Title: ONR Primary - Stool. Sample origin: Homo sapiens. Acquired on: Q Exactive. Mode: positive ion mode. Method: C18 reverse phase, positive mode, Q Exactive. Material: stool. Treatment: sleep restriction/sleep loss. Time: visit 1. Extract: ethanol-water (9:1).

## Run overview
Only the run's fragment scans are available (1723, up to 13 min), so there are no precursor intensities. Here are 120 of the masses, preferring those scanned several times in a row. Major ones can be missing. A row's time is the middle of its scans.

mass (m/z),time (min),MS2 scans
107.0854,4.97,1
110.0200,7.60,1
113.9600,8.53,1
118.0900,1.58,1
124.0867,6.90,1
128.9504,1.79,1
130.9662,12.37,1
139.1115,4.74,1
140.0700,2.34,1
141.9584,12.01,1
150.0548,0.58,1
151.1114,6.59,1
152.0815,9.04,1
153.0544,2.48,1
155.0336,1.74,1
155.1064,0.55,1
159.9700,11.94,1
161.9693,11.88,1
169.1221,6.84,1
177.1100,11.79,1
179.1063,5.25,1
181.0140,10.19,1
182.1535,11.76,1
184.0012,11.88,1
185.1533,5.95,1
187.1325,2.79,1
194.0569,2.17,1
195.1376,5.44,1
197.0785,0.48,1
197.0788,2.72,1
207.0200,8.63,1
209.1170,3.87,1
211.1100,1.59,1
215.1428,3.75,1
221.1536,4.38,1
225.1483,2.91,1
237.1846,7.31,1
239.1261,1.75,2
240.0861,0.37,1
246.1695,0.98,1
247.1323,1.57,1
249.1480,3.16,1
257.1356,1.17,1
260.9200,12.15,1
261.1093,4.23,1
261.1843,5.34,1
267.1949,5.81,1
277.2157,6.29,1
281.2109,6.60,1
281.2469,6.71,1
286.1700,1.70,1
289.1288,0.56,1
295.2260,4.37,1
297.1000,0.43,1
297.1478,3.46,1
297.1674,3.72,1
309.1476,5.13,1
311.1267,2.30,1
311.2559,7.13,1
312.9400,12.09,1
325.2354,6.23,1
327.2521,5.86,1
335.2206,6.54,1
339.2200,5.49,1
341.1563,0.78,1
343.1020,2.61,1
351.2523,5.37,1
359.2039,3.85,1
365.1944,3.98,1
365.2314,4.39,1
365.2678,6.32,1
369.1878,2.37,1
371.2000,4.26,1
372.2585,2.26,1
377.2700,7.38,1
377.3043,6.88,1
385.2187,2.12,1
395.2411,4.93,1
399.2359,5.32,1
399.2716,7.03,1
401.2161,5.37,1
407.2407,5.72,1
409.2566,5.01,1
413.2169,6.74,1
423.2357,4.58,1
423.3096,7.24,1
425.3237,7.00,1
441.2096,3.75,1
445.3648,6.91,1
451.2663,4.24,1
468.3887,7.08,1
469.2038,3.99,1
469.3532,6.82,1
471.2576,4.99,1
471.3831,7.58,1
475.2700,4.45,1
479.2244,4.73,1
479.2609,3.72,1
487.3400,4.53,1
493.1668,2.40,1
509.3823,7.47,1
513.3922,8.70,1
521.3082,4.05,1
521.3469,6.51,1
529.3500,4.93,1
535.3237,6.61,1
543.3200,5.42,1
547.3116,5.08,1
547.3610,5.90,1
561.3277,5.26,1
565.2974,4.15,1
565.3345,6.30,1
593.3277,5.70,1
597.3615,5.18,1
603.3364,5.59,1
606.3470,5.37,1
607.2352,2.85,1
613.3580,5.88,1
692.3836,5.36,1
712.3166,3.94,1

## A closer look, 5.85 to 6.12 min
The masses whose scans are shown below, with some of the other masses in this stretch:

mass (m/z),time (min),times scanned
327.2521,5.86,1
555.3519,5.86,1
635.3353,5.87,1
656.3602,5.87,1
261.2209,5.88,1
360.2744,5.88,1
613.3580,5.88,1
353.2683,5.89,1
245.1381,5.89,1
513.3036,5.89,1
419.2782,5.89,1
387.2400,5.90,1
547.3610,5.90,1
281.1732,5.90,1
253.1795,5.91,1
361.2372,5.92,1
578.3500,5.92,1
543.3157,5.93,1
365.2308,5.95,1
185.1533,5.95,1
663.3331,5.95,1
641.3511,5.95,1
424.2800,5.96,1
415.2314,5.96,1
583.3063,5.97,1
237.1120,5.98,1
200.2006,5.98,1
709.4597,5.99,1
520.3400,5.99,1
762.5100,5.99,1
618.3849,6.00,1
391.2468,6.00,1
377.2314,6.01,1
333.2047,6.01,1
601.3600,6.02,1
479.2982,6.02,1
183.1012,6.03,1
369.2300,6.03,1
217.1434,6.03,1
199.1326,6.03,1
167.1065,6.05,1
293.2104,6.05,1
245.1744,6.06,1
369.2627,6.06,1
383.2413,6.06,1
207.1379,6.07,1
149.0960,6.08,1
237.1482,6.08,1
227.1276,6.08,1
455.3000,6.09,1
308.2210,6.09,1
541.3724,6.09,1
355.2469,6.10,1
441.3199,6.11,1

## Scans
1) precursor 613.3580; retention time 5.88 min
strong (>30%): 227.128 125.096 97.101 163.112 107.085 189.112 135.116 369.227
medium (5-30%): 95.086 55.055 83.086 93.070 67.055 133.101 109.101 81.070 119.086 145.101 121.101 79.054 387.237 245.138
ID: C32H53O11+; most likely C32H52O11 as [M+H]+. No structure assigned. (p = 0.92).
Assigned peaks:
  387.237 C20H35O7+
  369.227 C20H33O6+
  245.138 C12H21O5+
  227.128 C12H19O4+
  189.112 C9H17O4+
  163.112 C11H15O+
  145.101 C11H13+
  135.116 C10H15+
  133.101 C10H13+
  119.086 C9H11+
  109.101 C8H13+
  107.085 C8H11+
  97.101 C7H13+
  95.086 C7H11+
  93.070 C7H9+
  83.086 C6H11+
  81.070 C6H9+
  79.054 C6H7+
  67.055 C5H7+
  55.055 C4H7+

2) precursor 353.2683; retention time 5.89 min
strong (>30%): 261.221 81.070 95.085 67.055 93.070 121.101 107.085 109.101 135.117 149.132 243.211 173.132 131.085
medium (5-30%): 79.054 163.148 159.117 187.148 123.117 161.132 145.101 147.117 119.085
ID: A weak lead: MG 18:3, C21H36O4, [M+H]+. (p = 0.57).
Assigned peaks:
  261.221 C18H29O+ (C3H8O3 lost)
  243.211 C18H27+
  187.148 C14H19+
  173.132 C13H17+
  163.148 C12H19+
  161.132 C12H17+
  159.117 C12H15+
  149.132 C11H17+
  147.117 C11H15+
  145.101 C11H13+
  135.117 C10H15+
  131.085 C10H11+
  123.117 C9H15+
  119.085 C9H11+
  109.101 C8H13+
  107.085 C8H11+
  95.085 C7H11+
  93.070 C7H9+
  81.070 C6H9+
  79.054 C6H7+
  67.055 C5H7+

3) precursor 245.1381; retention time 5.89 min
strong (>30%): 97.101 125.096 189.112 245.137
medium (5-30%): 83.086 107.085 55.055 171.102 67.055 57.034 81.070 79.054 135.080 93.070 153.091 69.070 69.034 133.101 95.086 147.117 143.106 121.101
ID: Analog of Diethyl 2-methyl-3-oxosuccinate (CCOC(=O)C(=O)C(C)C(=O)OCC); mass difference +42.0470, +C3H6. Likely C12H20O5, observed as [M+H]+. Treat the relationship as a lead only.
Assigned peaks:
  245.137 precursor
  189.112 C9H17O4+ (C3H4O lost)
  171.102 C9H15O3+ (C3H6O2 lost)
  153.091 C9H13O2+ (C3H8O3 lost)
  107.085 C8H11+
  97.101 C7H13+
  93.070 C7H9+
  83.086 C6H11+
  81.070 C6H9+
  79.054 C6H7+
  69.070 C5H9+
  69.034 C4H5O+
  67.055 C5H7+
  57.034 C3H5O+
  55.055 C4H7+

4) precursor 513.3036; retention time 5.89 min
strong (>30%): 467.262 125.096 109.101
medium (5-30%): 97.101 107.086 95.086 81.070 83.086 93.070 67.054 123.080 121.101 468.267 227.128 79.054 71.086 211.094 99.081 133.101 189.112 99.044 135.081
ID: Best ion formula, uncertain: C25H46NaO9+. (p = 0.56).
Assigned peaks:
  467.262 C23H40NaO8+ (C2H6O lost)
  227.128 C12H19O4+
  211.094 C9H16NaO4+
  189.112 C9H17O4+
  133.101 C10H13+
  109.101 C8H13+
  107.086 C8H11+
  99.081 C6H11O+
  99.044 C5H7O2+
  97.101 C7H13+
  95.086 C7H11+
  93.070 C7H9+
  83.086 C6H11+
  81.070 C6H9+
  79.054 C6H7+
  71.086 C5H11+
  67.054 C5H7+

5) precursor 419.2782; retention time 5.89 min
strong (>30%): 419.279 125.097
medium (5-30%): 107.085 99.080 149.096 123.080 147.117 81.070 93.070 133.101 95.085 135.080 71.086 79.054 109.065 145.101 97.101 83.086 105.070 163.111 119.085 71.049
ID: Best ion formula, uncertain: C25H39O5+. (p = 0.63).
Assigned peaks:
  419.279 precursor
  163.111 C11H15O+
  149.096 C10H13O+
  147.117 C11H15+
  145.101 C11H13+
  133.101 C10H13+
  119.085 C9H11+
  109.065 C7H9O+
  107.085 C8H11+
  105.070 C8H9+
  99.080 C6H11O+
  97.101 C7H13+
  95.085 C7H11+
  93.070 C7H9+
  83.086 C6H11+
  81.070 C6H9+
  79.054 C6H7+
  71.086 C5H11+
  71.049 C4H7O+

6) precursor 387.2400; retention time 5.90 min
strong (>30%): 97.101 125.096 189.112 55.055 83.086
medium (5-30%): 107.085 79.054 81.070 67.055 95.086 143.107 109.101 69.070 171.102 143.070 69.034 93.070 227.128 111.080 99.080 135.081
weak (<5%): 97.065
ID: By mass alone: 171.102 C9H15O3+, 143.107 C8H15O2+, 143.070 C7H11O3+, 111.080 C7H11O+, 109.101 C8H13+, 107.085 C8H11+, 99.080 C6H11O+, 97.101 C7H13+, 95.086 C7H11+, 93.070 C7H9+, 83.086 C6H11+, 81.070 C6H9+, 79.054 C6H7+, 69.070 C5H9+, 69.034 C4H5O+, 67.055 C5H7+, 55.055 C4H7+. Candidate ion formulas, none certain: C19H36N2O4P+, score 0.22. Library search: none.

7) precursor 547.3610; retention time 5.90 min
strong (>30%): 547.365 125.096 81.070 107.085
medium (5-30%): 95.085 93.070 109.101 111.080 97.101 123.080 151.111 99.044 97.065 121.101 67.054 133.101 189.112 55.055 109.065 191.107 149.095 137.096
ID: Formula only (level 4): ion C32H51O7+; adduct uncertain.
Assigned peaks:
  547.365 precursor
  191.107 C12H15O2+
  189.112 C9H17O4+
  151.111 C10H15O+
  149.095 C10H13O+
  137.096 C9H13O+
  133.101 C10H13+
  111.080 C7H11O+
  109.101 C8H13+
  109.065 C7H9O+
  107.085 C8H11+
  99.044 C5H7O2+
  97.101 C7H13+
  97.065 C6H9O+
  95.085 C7H11+
  93.070 C7H9+
  81.070 C6H9+
  67.054 C5H7+
  55.055 C4H7+

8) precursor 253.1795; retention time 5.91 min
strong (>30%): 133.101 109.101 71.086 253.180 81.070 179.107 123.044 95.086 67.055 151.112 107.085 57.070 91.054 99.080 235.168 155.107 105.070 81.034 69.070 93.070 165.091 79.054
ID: The ion is C15H25O3+. (p = 1.00).
Assigned peaks:
  253.180 precursor
  235.168 C15H23O2+ (H2O lost)
  179.107 C11H15O2+ (C4H10O lost)
  165.091 C10H13O2+ (C5H12O lost)
  155.107 C9H15O2+ (C6H10O lost)
  151.112 C10H15O+
  133.101 C10H13+
  123.044 C7H7O2+
  109.101 C8H13+
  107.085 C8H11+
  105.070 C8H9+
  99.080 C6H11O+
  95.086 C7H11+
  93.070 C7H9+
  91.054 C7H7+
  81.070 C6H9+
  81.034 C5H5O+
  79.054 C6H7+
  71.086 C5H11+
  69.070 C5H9+
  67.055 C5H7+
  57.070 C4H9+

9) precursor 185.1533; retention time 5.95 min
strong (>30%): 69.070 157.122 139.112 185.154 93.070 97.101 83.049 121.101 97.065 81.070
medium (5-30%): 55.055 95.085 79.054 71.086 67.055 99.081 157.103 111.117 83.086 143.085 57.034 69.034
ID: The ion is C11H21O2+. (p = 0.99).
Assigned peaks:
  185.154 precursor
  157.122 C9H17O2+ (C2H4 lost)
  139.112 C9H15O+ (C2H6O lost)
  111.117 C8H15+ (C3H6O2 lost)
  99.081 C6H11O+ (C5H10O lost)
  97.101 C7H13+ (C4H8O2 lost)
  97.065 C6H9O+ (C5H12O lost)
  95.085 C7H11+ (C4H10O2 lost)
  93.070 C7H9+
  83.086 C6H11+
  83.049 C5H7O+
  81.070 C6H9+
  79.054 C6H7+
  71.086 C5H11+
  69.070 C5H9+
  69.034 C4H5O+
  67.055 C5H7+
  57.034 C3H5O+
  55.055 C4H7+

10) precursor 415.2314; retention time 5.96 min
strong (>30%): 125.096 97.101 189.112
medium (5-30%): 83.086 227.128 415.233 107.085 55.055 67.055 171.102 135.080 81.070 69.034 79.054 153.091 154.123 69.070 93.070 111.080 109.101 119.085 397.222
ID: The ion is C21H35O8+. (p = 0.94).
Assigned peaks:
  415.233 precursor
  397.222 C21H33O7+ (H2O lost)
  227.128 C12H19O4+
  189.112 C9H17O4+
  171.102 C9H15O3+
  153.091 C9H13O2+
  119.085 C9H11+
  111.080 C7H11O+
  109.101 C8H13+
  107.085 C8H11+
  97.101 C7H13+
  93.070 C7H9+
  83.086 C6H11+
  81.070 C6H9+
  79.054 C6H7+
  69.070 C5H9+
  69.034 C4H5O+
  67.055 C5H7+
  55.055 C4H7+

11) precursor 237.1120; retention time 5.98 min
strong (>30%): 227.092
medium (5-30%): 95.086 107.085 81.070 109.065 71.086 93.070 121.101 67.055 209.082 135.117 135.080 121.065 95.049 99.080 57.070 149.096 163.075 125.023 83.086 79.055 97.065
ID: Best ion formula, uncertain: C13H17O4+. (p = 0.61).
Assigned peaks:
  209.082 C11H13O4+ (C2H4 lost)
  163.075 C10H11O2+ (C3H6O2 lost)
  149.096 C10H13O+ (C3H4O3 lost)
  135.117 C10H15+
  125.023 C6H5O3+
  121.065 C8H9O+
  109.065 C7H9O+
  107.085 C8H11+
  99.080 C6H11O+
  97.065 C6H9O+
  95.086 C7H11+
  95.049 C6H7O+
  93.070 C7H9+
  83.086 C6H11+
  81.070 C6H9+
  79.055 C6H7+
  71.086 C5H11+
  67.055 C5H7+
  57.070 C4H9+

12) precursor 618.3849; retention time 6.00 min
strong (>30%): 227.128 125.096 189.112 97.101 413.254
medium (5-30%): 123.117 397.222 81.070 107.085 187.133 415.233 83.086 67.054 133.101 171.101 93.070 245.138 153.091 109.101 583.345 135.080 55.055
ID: Best ion formula, uncertain: C31H56NO11+.
Assigned peaks:
  415.233 C21H35O8+
  413.254 C22H37O7+
  397.222 C21H33O7+
  245.138 C12H21O5+
  227.128 C12H19O4+
  189.112 C9H17O4+
  187.133 C10H19O3+
  171.101 C9H15O3+
  153.091 C9H13O2+
  133.101 C10H13+
  123.117 C9H15+
  109.101 C8H13+
  107.085 C8H11+
  97.101 C7H13+
  93.070 C7H9+
  83.086 C6H11+
  81.070 C6H9+
  67.054 C5H7+
  55.055 C4H7+

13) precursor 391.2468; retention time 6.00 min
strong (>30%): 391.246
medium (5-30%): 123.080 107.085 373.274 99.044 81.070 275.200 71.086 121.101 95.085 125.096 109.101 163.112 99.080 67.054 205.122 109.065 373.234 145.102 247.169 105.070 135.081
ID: The ion is C23H35O5+. (p = 0.98).
Assigned peaks:
  391.246 precursor
  275.200 C18H27O2+
  247.169 C16H23O2+
  205.122 C13H17O2+
  163.112 C11H15O+
  145.102 C11H13+
  109.101 C8H13+
  109.065 C7H9O+
  107.085 C8H11+
  105.070 C8H9+
  99.080 C6H11O+
  99.044 C5H7O2+
  95.085 C7H11+
  81.070 C6H9+
  71.086 C5H11+
  67.054 C5H7+

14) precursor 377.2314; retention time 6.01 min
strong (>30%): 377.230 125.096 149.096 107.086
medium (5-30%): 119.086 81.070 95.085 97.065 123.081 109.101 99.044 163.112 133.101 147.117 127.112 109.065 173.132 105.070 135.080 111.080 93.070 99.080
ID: The ion is C22H33O5+. (p = 0.93).
Assigned peaks:
  377.230 precursor
  173.132 C13H17+
  163.112 C11H15O+
  149.096 C10H13O+
  147.117 C11H15+
  133.101 C10H13+
  127.112 C8H15O+
  119.086 C9H11+
  111.080 C7H11O+
  109.101 C8H13+
  109.065 C7H9O+
  107.086 C8H11+
  105.070 C8H9+
  99.080 C6H11O+
  99.044 C5H7O2+
  97.065 C6H9O+
  95.085 C7H11+
  93.070 C7H9+
  81.070 C6H9+

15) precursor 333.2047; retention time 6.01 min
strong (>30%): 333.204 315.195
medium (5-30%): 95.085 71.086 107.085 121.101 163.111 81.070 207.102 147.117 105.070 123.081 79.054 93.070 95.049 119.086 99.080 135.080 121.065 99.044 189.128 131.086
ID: The ion is C20H29O4+. (p = 0.98).
Assigned peaks:
  333.204 precursor
  315.195 C20H27O3+ (H2O lost)
  207.102 C12H15O3+
  189.128 C13H17O+
  163.111 C11H15O+
  147.117 C11H15+
  131.086 C10H11+
  121.065 C8H9O+
  119.086 C9H11+
  107.085 C8H11+
  105.070 C8H9+
  99.080 C6H11O+
  99.044 C5H7O2+
  95.085 C7H11+
  95.049 C6H7O+
  93.070 C7H9+
  81.070 C6H9+
  79.054 C6H7+
  71.086 C5H11+

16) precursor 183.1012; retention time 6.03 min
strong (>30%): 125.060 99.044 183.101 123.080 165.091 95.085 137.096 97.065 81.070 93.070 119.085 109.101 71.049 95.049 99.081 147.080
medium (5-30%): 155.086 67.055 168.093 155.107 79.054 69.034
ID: The ion is C10H15O3+. (p = 1.00).
Assigned peaks:
  183.101 precursor
  165.091 C10H13O2+ (H2O lost)
  155.107 C9H15O2+ (CO lost)
  147.080 C10H11O+ (2 H2O lost)
  137.096 C9H13O+ (CH2O2 lost)
  125.060 C7H9O2+ (C3H6O lost)
  119.085 C9H11+ (CH2O2 + H2O lost)
  109.101 C8H13+ (C2H2O3 lost)
  99.081 C6H11O+ (C4H4O2 lost)
  99.044 C5H7O2+ (C5H8O lost)
  97.065 C6H9O+ (C4H6O2 lost)
  95.085 C7H11+ (C3H4O3 lost)
  95.049 C6H7O+ (C4H8O2 lost)
  93.070 C7H9+ (C3H6O3 lost)
  81.070 C6H9+
  79.054 C6H7+
  71.049 C4H7O+
  69.034 C4H5O+
  67.055 C5H7+

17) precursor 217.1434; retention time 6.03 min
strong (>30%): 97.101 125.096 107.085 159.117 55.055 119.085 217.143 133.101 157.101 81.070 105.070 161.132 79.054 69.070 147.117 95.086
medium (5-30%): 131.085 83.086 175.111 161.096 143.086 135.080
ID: The ion is C11H21O4+. May be an in-source fragment. (p = 0.97).
Assigned peaks:
  217.143 precursor
  133.101 C10H13+
  131.085 C10H11+
  119.085 C9H11+
  107.085 C8H11+
  105.070 C8H9+
  97.101 C7H13+
  95.086 C7H11+
  83.086 C6H11+
  81.070 C6H9+
  79.054 C6H7+
  69.070 C5H9+
  55.055 C4H7+

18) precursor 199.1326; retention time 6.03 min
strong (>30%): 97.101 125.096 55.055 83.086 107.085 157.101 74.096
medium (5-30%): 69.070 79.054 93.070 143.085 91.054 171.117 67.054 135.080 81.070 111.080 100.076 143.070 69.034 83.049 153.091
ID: The ion is C11H19O3+. (p = 1.00).
Assigned peaks:
  153.091 C9H13O2+ (C2H6O lost)
  143.070 C7H11O3+ (C4H8 lost)
  111.080 C7H11O+ (C4H8O2 lost)
  107.085 C8H11+ (C3H8O3 lost)
  97.101 C7H13+
  93.070 C7H9+
  91.054 C7H7+
  83.086 C6H11+
  83.049 C5H7O+
  81.070 C6H9+
  79.054 C6H7+
  69.070 C5H9+
  69.034 C4H5O+
  67.054 C5H7+
  55.055 C4H7+
Structure candidates for C11H20O4 [M+H-H2O]+, most likely first:
  azelaic acid monoethyl ester, CCOC(=O)CCCCCCCC(=O)O (28%)
  not listed (72%)

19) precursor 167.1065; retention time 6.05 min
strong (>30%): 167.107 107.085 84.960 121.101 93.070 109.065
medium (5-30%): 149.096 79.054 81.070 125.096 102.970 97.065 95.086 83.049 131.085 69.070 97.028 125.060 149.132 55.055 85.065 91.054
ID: The ion is C10H15O2+. (p = 1.00).
Assigned peaks:
  167.107 precursor
  149.096 C10H13O+ (H2O lost)
  131.085 C10H11+ (2 H2O lost)
  125.060 C7H9O2+ (C3H6 lost)
  109.065 C7H9O+ (C3H6O lost)
  107.085 C8H11+ (C2H4O2 lost)
  97.065 C6H9O+ (C4H6O lost)
  97.028 C5H5O2+ (C5H10 lost)
  95.086 C7H11+ (C3H4O2 lost)
  93.070 C7H9+ (C3H6O2 lost)
  91.054 C7H7+ (C3H8O2 lost)
  85.065 C5H9O+ (C5H6O lost)
  83.049 C5H7O+ (C5H8O lost)
  81.070 C6H9+ (C4H6O2 lost)
  79.054 C6H7+ (C4H8O2 lost)
  69.070 C5H9+ (C5H6O2 lost)
  55.055 C4H7+

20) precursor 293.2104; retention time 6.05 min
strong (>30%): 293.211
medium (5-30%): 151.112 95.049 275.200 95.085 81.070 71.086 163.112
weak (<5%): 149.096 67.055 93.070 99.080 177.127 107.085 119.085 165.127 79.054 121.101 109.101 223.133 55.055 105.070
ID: The ion is C18H29O3+. (p = 1.00).
Assigned peaks:
  293.211 precursor
  275.200 C18H27O2+ (H2O lost)
  223.133 C13H19O3+ (C5H10 lost)
  177.127 C12H17O+
  165.127 C11H17O+
  163.112 C11H15O+
  151.112 C10H15O+
  149.096 C10H13O+
  119.085 C9H11+
  109.101 C8H13+
  107.085 C8H11+
  105.070 C8H9+
  99.080 C6H11O+
  95.085 C7H11+
  95.049 C6H7O+
  93.070 C7H9+
  81.070 C6H9+
  79.054 C6H7+
  71.086 C5H11+
  67.055 C5H7+
  55.055 C4H7+

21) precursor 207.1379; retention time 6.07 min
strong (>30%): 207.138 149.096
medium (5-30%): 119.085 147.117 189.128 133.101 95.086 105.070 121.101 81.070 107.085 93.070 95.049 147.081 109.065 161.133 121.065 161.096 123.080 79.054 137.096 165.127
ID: The ion is C13H19O2+. (p = 1.00).
Assigned peaks:
  207.138 precursor
  189.128 C13H17O+ (H2O lost)
  165.127 C11H17O+ (C2H2O lost)
  161.133 C12H17+ (CH2O2 lost)
  161.096 C11H13O+ (C2H6O lost)
  149.096 C10H13O+ (C3H6O lost)
  147.117 C11H15+ (C2H4O2 lost)
  147.081 C10H11O+ (C3H8O lost)
  137.096 C9H13O+ (C4H6O lost)
  133.101 C10H13+ (C3H6O2 lost)
  121.065 C8H9O+ (C5H10O lost)
  119.085 C9H11+ (C4H8O2 lost)
  109.065 C7H9O+ (C6H10O lost)
  107.085 C8H11+
  105.070 C8H9+
  95.086 C7H11+
  95.049 C6H7O+
  93.070 C7H9+
  81.070 C6H9+
  79.054 C6H7+

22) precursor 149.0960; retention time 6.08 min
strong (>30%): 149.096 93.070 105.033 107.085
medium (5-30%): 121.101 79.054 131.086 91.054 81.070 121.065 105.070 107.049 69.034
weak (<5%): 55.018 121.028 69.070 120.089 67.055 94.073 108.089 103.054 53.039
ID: The ion is C10H13O+. (p = 1.00).
Assigned peaks:
  149.096 precursor
  131.086 C10H11+ (H2O lost)
  121.065 C8H9O+ (C2H4 lost)
  107.085 C8H11+ (C2H2O lost)
  107.049 C7H7O+ (C3H6 lost)
  105.070 C8H9+ (C2H4O lost)
  105.033 C7H5O+ (C3H8 lost)
  103.054 C8H7+ (C2H6O lost)
  93.070 C7H9+ (C3H4O lost)
  91.054 C7H7+ (C3H6O lost)
  81.070 C6H9+ (C4H4O lost)
  79.054 C6H7+ (C4H6O lost)
  69.070 C5H9+ (C5H4O lost)
  69.034 C4H5O+ (C6H8 lost)
  67.055 C5H7+ (C5H6O lost)
  55.018 C3H3O+ (C7H10 lost)
  53.039 C4H5+ (C6H8O lost)

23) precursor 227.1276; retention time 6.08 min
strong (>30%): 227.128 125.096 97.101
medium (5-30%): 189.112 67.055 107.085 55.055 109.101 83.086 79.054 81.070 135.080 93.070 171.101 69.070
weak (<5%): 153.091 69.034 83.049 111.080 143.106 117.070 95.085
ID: The ion is C12H19O4+. (p = 1.00).
Assigned peaks:
  227.128 precursor
  189.112 C9H17O4+ (C3H2 lost)
  171.101 C9H15O3+ (C3H4O lost)
  153.091 C9H13O2+ (C3H6O2 lost)
  143.106 C8H15O2+ (C4H4O2 lost)
  117.070 C9H9+
  111.080 C7H11O+
  109.101 C8H13+
  107.085 C8H11+
  97.101 C7H13+
  95.085 C7H11+
  93.070 C7H9+
  83.086 C6H11+
  83.049 C5H7O+
  81.070 C6H9+
  79.054 C6H7+
  69.070 C5H9+
  69.034 C4H5O+
  67.055 C5H7+
  55.055 C4H7+

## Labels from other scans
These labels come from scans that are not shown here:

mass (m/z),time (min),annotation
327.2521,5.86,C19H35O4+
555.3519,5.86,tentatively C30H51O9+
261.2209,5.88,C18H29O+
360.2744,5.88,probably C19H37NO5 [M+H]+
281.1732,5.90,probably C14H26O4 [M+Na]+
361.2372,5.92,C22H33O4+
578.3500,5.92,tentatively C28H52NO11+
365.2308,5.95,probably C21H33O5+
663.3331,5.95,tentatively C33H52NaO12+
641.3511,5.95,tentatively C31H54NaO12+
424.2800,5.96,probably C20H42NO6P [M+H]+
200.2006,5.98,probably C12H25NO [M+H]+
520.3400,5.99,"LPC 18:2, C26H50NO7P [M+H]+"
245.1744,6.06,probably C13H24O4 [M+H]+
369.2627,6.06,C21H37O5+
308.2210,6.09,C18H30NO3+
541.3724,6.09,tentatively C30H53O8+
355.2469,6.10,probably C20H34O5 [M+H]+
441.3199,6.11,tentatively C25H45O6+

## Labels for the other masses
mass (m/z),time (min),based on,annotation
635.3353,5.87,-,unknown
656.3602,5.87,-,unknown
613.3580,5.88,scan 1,probably C32H52O11 [M+H]+
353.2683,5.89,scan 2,"tentatively MG 18:3, C21H36O4 [M+H]+"
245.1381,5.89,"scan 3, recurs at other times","probably C12H20O5 [M+H]+ (perhaps background, or a peak's tail)"
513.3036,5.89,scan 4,tentatively C25H46NaO9+
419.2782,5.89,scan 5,tentatively C25H39O5+
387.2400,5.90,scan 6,unknown
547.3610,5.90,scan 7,C32H51O7+
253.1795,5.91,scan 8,C15H25O3+
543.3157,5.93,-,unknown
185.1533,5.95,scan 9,C11H21O2+
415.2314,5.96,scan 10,C21H35O8+
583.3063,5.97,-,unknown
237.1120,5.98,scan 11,tentatively C13H17O4+
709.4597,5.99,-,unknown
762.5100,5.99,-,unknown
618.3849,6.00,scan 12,tentatively C31H56NO11+
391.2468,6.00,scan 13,C23H35O5+
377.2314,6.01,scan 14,C22H33O5+
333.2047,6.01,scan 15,C20H29O4+
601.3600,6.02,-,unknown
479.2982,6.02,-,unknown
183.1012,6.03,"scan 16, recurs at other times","C10H15O3+ (perhaps background, or a peak's tail)"
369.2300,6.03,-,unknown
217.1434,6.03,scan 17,C11H21O4+
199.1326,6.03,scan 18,C11H19O3+
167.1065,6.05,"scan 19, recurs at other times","C10H15O2+ (perhaps background, or a peak's tail)"
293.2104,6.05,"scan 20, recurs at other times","C18H29O3+ (perhaps background, or a peak's tail)"
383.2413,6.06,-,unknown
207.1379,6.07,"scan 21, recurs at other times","C13H19O2+ (perhaps background, or a peak's tail)"
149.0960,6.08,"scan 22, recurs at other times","C10H13O+ (perhaps background, or a peak's tail)"
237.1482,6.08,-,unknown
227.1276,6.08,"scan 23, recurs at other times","C12H19O4+ (perhaps background, or a peak's tail)"
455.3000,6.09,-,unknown